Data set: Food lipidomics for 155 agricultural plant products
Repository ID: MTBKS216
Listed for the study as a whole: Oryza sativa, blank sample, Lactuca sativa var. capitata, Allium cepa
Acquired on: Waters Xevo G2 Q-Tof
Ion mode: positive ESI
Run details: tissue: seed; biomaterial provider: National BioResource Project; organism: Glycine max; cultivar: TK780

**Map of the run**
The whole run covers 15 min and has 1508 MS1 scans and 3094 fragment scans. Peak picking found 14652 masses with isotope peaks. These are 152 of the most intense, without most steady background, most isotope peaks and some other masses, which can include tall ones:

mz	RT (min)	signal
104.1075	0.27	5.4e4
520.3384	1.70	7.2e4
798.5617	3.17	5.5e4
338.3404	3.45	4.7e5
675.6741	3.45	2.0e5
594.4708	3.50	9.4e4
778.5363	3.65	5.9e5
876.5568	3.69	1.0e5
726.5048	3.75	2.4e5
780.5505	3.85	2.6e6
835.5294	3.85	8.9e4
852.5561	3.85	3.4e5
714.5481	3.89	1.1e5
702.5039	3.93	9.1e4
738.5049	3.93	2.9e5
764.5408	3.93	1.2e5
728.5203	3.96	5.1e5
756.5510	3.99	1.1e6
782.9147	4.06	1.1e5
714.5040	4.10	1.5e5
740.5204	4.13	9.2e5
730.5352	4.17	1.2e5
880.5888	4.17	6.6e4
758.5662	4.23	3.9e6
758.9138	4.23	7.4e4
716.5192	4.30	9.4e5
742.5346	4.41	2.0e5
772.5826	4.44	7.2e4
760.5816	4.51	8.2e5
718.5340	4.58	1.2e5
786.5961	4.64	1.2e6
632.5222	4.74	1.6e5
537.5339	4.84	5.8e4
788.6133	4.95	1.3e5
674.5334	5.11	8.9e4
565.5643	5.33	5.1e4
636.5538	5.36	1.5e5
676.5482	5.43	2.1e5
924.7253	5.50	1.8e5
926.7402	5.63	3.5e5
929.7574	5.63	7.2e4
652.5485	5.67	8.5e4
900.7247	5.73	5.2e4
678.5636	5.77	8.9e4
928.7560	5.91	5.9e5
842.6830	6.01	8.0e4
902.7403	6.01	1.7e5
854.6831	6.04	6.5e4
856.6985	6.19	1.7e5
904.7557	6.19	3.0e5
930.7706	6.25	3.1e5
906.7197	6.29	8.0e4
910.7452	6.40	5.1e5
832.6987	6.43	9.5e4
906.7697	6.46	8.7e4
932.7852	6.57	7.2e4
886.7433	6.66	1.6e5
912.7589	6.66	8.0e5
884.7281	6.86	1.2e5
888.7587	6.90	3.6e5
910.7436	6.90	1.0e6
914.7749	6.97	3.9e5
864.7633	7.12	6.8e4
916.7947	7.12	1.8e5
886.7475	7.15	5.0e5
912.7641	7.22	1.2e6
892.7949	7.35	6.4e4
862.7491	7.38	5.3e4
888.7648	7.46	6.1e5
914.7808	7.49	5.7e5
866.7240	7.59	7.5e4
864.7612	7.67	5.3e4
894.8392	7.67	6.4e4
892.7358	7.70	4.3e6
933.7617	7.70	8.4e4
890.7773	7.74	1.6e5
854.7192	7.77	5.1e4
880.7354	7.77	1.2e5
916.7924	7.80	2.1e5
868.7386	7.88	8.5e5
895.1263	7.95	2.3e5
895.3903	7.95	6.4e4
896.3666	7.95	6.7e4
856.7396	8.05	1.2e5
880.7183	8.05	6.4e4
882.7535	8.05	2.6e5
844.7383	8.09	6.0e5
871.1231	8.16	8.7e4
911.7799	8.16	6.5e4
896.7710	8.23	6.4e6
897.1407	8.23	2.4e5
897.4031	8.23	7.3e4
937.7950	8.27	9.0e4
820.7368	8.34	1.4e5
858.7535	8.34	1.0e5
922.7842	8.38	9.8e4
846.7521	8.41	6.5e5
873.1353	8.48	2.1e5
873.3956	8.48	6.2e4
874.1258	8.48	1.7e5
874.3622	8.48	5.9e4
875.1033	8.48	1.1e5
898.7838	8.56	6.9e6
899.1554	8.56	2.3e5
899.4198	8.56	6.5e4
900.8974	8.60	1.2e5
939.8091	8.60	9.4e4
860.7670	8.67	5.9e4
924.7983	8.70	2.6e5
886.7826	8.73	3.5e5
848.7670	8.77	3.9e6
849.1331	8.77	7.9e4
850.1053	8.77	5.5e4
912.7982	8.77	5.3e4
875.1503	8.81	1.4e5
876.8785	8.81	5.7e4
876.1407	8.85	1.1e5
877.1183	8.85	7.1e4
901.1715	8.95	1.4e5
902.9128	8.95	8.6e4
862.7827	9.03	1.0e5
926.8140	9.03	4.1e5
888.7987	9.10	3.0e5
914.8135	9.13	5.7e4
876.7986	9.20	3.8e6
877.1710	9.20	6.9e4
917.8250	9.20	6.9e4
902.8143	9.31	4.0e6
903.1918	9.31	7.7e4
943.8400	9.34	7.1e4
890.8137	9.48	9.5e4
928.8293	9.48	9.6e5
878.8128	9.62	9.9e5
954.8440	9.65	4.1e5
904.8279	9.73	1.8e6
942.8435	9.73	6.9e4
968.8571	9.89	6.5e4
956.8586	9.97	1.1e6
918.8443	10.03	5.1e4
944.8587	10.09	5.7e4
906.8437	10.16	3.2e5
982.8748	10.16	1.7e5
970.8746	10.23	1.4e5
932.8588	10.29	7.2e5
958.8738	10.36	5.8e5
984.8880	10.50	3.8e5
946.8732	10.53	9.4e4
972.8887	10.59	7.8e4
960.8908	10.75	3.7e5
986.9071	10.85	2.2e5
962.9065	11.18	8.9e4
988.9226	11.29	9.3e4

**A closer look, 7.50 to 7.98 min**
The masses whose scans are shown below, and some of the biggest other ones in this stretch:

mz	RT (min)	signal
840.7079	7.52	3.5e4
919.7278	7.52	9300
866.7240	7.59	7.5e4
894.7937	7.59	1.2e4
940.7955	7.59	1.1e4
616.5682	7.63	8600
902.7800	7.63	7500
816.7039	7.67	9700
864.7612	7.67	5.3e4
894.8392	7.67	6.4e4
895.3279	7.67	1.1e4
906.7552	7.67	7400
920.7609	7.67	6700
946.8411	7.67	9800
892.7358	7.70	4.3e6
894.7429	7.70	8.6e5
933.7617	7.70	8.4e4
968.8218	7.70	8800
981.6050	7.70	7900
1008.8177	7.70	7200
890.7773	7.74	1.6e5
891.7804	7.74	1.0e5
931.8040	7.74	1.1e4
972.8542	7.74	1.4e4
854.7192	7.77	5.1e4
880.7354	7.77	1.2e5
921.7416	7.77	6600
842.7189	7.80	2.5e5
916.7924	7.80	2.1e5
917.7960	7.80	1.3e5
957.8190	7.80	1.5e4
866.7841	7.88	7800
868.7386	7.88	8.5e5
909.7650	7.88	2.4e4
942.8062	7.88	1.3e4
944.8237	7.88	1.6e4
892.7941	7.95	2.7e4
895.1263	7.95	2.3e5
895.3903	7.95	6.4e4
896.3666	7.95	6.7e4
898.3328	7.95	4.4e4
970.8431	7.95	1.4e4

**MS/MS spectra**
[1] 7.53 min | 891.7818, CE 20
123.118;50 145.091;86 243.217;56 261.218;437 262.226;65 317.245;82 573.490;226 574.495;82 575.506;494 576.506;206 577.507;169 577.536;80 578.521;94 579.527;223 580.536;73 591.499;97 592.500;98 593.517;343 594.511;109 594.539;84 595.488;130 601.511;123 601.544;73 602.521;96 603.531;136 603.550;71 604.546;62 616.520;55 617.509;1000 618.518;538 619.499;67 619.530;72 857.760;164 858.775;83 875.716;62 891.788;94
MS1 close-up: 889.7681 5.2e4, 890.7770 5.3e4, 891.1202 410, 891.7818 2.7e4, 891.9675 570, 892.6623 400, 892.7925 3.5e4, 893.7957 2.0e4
Ion formula C55H104NO7+; adduct and structure open. What was isolated is the M+1 isotope of that ion.

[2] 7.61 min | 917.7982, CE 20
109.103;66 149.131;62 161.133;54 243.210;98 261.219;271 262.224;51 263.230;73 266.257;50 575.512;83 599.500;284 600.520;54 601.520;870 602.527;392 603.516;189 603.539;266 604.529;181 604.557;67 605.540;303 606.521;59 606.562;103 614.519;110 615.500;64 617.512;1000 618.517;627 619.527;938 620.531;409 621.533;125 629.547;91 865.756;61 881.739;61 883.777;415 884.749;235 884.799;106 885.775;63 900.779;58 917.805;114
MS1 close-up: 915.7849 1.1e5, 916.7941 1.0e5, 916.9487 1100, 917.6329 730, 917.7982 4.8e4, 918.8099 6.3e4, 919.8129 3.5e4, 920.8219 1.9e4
Ion formula C57H106NO7+; adduct and structure open. What was isolated is the M+1 isotope of that ion. Estimated probability 0.98.

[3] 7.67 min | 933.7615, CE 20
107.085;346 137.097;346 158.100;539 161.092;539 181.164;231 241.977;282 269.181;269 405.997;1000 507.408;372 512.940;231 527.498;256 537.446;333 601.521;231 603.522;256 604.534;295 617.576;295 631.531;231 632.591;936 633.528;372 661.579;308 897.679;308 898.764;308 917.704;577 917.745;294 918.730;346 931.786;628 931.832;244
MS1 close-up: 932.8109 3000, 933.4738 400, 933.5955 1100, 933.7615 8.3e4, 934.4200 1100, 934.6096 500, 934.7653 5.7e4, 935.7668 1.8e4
Ion formula C59H101N2O6+; adduct and structure open. This ion alone may not settle the call.

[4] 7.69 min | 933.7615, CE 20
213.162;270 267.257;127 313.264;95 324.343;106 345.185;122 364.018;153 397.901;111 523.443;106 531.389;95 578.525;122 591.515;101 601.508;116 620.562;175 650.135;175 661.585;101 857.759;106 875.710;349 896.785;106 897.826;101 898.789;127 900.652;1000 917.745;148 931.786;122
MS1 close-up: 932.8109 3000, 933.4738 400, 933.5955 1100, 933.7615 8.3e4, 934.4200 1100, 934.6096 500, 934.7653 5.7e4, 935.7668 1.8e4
Ion formula C59H101N2O6+; adduct and structure open. This ion alone may not settle the call.

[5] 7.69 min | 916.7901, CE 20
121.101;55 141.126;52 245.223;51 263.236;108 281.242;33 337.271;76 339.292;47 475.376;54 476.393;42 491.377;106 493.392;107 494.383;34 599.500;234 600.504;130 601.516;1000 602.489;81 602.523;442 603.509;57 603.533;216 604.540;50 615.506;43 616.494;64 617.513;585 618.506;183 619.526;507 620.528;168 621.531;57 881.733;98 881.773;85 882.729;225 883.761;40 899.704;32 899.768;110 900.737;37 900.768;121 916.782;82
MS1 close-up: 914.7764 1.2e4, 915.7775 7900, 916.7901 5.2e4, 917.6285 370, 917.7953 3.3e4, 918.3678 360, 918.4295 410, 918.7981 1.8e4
Neutral losses: NH3 to 899.768. Ion formula probably C57H106NO7+.

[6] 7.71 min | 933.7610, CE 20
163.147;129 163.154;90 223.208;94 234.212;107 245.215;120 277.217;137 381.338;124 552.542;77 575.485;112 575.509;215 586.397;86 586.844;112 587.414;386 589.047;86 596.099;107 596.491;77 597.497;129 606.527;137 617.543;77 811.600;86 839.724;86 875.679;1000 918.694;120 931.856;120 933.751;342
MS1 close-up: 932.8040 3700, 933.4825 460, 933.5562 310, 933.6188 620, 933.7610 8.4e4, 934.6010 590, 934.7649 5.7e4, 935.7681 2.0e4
Ion formula C59H101N2O6+; adduct and structure open. This ion alone may not settle the call.

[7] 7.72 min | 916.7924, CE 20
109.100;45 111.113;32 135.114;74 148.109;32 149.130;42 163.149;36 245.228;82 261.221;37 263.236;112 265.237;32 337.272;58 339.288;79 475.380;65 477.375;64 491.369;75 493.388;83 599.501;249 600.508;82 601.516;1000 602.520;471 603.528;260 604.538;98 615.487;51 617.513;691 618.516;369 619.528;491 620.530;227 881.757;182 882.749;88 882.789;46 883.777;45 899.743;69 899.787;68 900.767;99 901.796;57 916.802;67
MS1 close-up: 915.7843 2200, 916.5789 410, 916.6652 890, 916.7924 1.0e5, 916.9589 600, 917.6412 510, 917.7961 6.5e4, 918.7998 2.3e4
Neutral losses: H2O + NH3 to 881.757. Ion formula probably C57H106NO7+.

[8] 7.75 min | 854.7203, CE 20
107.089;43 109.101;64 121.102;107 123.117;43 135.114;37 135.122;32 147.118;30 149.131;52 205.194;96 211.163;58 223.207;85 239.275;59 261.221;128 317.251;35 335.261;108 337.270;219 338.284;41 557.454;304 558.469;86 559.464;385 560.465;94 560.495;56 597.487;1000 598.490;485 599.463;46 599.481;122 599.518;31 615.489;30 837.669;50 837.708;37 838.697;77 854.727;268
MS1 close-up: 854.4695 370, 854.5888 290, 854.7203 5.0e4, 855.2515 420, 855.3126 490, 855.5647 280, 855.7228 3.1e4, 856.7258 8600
Ion C54H96NO6+, likely [M+NH4]+ of C54H92O6; structure open. Estimated probability 0.95.

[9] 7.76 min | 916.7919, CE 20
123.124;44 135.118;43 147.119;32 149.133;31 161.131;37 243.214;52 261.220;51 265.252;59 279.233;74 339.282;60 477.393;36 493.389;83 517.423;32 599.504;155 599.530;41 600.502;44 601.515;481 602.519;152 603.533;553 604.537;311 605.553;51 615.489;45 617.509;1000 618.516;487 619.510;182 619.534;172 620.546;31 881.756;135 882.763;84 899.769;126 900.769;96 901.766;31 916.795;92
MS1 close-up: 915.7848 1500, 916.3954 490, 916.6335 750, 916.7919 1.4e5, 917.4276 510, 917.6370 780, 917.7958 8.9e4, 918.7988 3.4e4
Neutral losses: NH3 to 899.769, H2O + NH3 to 881.756. Ion formula C57H106NO7+; adduct and structure open.

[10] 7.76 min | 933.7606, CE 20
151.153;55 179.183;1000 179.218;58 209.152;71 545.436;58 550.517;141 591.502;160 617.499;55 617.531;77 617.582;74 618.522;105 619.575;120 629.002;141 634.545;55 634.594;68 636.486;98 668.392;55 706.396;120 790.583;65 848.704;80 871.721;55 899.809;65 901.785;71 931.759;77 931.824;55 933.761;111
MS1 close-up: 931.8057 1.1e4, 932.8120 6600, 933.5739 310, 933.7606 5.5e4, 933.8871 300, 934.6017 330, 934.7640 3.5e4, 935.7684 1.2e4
Ion formula C59H101N2O6+; adduct and structure open. This ion alone may not settle the call.

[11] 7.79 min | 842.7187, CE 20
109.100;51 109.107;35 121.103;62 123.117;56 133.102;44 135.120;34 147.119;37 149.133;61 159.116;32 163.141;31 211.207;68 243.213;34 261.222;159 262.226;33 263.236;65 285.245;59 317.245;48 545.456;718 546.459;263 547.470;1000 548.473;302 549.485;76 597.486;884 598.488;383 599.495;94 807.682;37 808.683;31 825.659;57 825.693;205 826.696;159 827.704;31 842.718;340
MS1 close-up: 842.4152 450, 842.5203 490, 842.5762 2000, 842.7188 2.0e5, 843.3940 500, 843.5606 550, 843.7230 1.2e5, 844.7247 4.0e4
Level 3: TG 50:5 | C53H92O6 | [M+NH4]+. Only the total of carbons and double bonds is known.

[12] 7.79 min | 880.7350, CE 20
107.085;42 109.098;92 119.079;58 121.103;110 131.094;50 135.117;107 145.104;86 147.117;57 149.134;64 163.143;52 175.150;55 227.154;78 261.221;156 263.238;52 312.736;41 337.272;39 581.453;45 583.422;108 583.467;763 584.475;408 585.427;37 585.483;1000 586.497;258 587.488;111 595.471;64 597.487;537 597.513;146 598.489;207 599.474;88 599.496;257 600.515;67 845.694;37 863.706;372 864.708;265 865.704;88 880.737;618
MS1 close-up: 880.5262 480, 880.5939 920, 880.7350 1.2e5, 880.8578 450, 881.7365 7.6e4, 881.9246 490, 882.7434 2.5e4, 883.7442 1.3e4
Ion formula C56H98NO6+; adduct and structure open. This scan alone may not settle the call.

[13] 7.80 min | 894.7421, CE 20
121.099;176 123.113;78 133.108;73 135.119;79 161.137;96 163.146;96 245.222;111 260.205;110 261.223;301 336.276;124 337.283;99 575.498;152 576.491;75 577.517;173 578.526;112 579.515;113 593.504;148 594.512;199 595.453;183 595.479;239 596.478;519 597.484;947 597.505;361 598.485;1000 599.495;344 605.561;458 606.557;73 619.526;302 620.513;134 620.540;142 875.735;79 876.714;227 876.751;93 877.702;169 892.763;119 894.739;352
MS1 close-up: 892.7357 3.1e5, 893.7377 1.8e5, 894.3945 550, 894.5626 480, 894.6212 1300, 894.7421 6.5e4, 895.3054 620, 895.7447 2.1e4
Ion formula probably C57H98NO6+. What was isolated is the M+2 isotope of that ion.

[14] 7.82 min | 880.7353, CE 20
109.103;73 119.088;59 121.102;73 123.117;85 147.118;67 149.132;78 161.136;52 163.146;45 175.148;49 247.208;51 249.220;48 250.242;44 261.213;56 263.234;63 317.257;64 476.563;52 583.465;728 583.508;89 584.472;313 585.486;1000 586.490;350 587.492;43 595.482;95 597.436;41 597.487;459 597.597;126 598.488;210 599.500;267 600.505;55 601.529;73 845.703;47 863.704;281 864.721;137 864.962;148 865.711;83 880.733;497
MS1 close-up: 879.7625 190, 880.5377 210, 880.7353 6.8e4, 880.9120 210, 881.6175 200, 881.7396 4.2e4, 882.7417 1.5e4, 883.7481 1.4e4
Ion formula C56H98NO6+; adduct and structure open.

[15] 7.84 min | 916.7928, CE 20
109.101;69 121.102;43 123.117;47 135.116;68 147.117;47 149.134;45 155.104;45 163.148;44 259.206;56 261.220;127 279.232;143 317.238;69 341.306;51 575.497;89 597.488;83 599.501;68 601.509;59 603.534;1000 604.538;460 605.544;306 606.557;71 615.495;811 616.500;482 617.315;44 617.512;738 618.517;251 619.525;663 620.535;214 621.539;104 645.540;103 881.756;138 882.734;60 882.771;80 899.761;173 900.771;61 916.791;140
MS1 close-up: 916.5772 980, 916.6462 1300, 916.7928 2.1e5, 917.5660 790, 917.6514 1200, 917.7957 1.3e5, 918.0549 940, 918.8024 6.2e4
Neutral losses: H2O + NH3 to 881.756. Ion formula probably C57H106NO7+.

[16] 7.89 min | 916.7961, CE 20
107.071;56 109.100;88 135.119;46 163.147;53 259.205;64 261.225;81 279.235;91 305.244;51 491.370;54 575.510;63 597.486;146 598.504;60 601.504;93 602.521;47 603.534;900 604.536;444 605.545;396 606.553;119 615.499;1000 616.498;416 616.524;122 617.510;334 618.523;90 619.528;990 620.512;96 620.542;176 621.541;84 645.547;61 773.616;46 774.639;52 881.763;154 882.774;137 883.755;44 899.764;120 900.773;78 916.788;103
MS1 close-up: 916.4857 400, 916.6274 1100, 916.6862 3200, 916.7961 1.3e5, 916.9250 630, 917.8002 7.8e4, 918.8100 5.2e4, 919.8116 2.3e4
Neutral losses: H2O + NH3 to 881.763. Ion formula probably C57H106NO7+.

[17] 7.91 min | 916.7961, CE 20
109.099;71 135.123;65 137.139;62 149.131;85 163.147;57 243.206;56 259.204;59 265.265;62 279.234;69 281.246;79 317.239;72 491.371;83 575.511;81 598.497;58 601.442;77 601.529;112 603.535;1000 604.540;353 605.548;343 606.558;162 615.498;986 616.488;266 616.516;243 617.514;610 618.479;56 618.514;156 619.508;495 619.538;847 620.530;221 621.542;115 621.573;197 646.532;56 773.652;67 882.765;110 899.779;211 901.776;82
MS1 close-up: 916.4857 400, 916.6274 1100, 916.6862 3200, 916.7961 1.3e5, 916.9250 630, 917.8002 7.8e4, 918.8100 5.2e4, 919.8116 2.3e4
Ion formula probably C57H106NO7+. This scan alone may not settle the call. Estimated probability 0.76.

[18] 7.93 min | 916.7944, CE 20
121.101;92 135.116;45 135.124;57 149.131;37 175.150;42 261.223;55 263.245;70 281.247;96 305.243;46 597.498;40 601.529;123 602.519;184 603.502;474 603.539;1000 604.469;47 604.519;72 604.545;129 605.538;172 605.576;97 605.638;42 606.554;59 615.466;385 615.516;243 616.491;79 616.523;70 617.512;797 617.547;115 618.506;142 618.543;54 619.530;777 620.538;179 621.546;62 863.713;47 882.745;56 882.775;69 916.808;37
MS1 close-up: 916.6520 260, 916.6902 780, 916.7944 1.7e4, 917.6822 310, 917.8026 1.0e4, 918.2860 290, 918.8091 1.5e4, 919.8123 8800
Ion formula probably C57H106NO7+. Estimated probability 0.80.

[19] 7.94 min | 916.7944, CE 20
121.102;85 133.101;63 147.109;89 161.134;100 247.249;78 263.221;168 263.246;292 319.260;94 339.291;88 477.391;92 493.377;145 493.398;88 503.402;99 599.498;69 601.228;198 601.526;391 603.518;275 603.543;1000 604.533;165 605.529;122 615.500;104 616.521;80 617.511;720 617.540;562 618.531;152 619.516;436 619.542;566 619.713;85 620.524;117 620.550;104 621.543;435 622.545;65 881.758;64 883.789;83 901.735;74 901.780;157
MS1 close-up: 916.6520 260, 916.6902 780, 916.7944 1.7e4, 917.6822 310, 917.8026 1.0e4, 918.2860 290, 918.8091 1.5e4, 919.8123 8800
Ion formula C57H106NO7+; adduct and structure open. Estimated probability 0.97. Likely class: Glycerolipids. This scan alone may not settle the call.

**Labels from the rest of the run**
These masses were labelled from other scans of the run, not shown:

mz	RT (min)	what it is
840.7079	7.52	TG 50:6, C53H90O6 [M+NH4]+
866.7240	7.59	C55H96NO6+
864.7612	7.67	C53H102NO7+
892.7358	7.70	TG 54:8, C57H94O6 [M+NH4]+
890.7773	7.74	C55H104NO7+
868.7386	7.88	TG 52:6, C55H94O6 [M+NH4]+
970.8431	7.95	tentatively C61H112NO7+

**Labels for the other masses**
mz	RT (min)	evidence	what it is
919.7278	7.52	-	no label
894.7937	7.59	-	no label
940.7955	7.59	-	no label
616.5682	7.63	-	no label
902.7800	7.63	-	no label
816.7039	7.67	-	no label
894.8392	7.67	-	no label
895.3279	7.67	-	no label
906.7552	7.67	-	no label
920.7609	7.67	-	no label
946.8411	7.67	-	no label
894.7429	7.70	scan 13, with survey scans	probably an isotope peak of 892.7358
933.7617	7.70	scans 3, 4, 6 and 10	probably C59H101N2O6+
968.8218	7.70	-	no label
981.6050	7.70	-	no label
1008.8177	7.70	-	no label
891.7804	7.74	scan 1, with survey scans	probably an isotope peak of 890.7773
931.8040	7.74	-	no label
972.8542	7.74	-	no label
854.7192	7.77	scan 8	probably C54H92O6 [M+NH4]+
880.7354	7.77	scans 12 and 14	probably C56H98NO6+
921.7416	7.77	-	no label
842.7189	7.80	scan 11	TG 50:5, C53H92O6 [M+NH4]+
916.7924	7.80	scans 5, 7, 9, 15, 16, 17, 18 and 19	tentatively C57H106NO7+
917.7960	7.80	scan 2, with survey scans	probably an isotope peak of 916.7924
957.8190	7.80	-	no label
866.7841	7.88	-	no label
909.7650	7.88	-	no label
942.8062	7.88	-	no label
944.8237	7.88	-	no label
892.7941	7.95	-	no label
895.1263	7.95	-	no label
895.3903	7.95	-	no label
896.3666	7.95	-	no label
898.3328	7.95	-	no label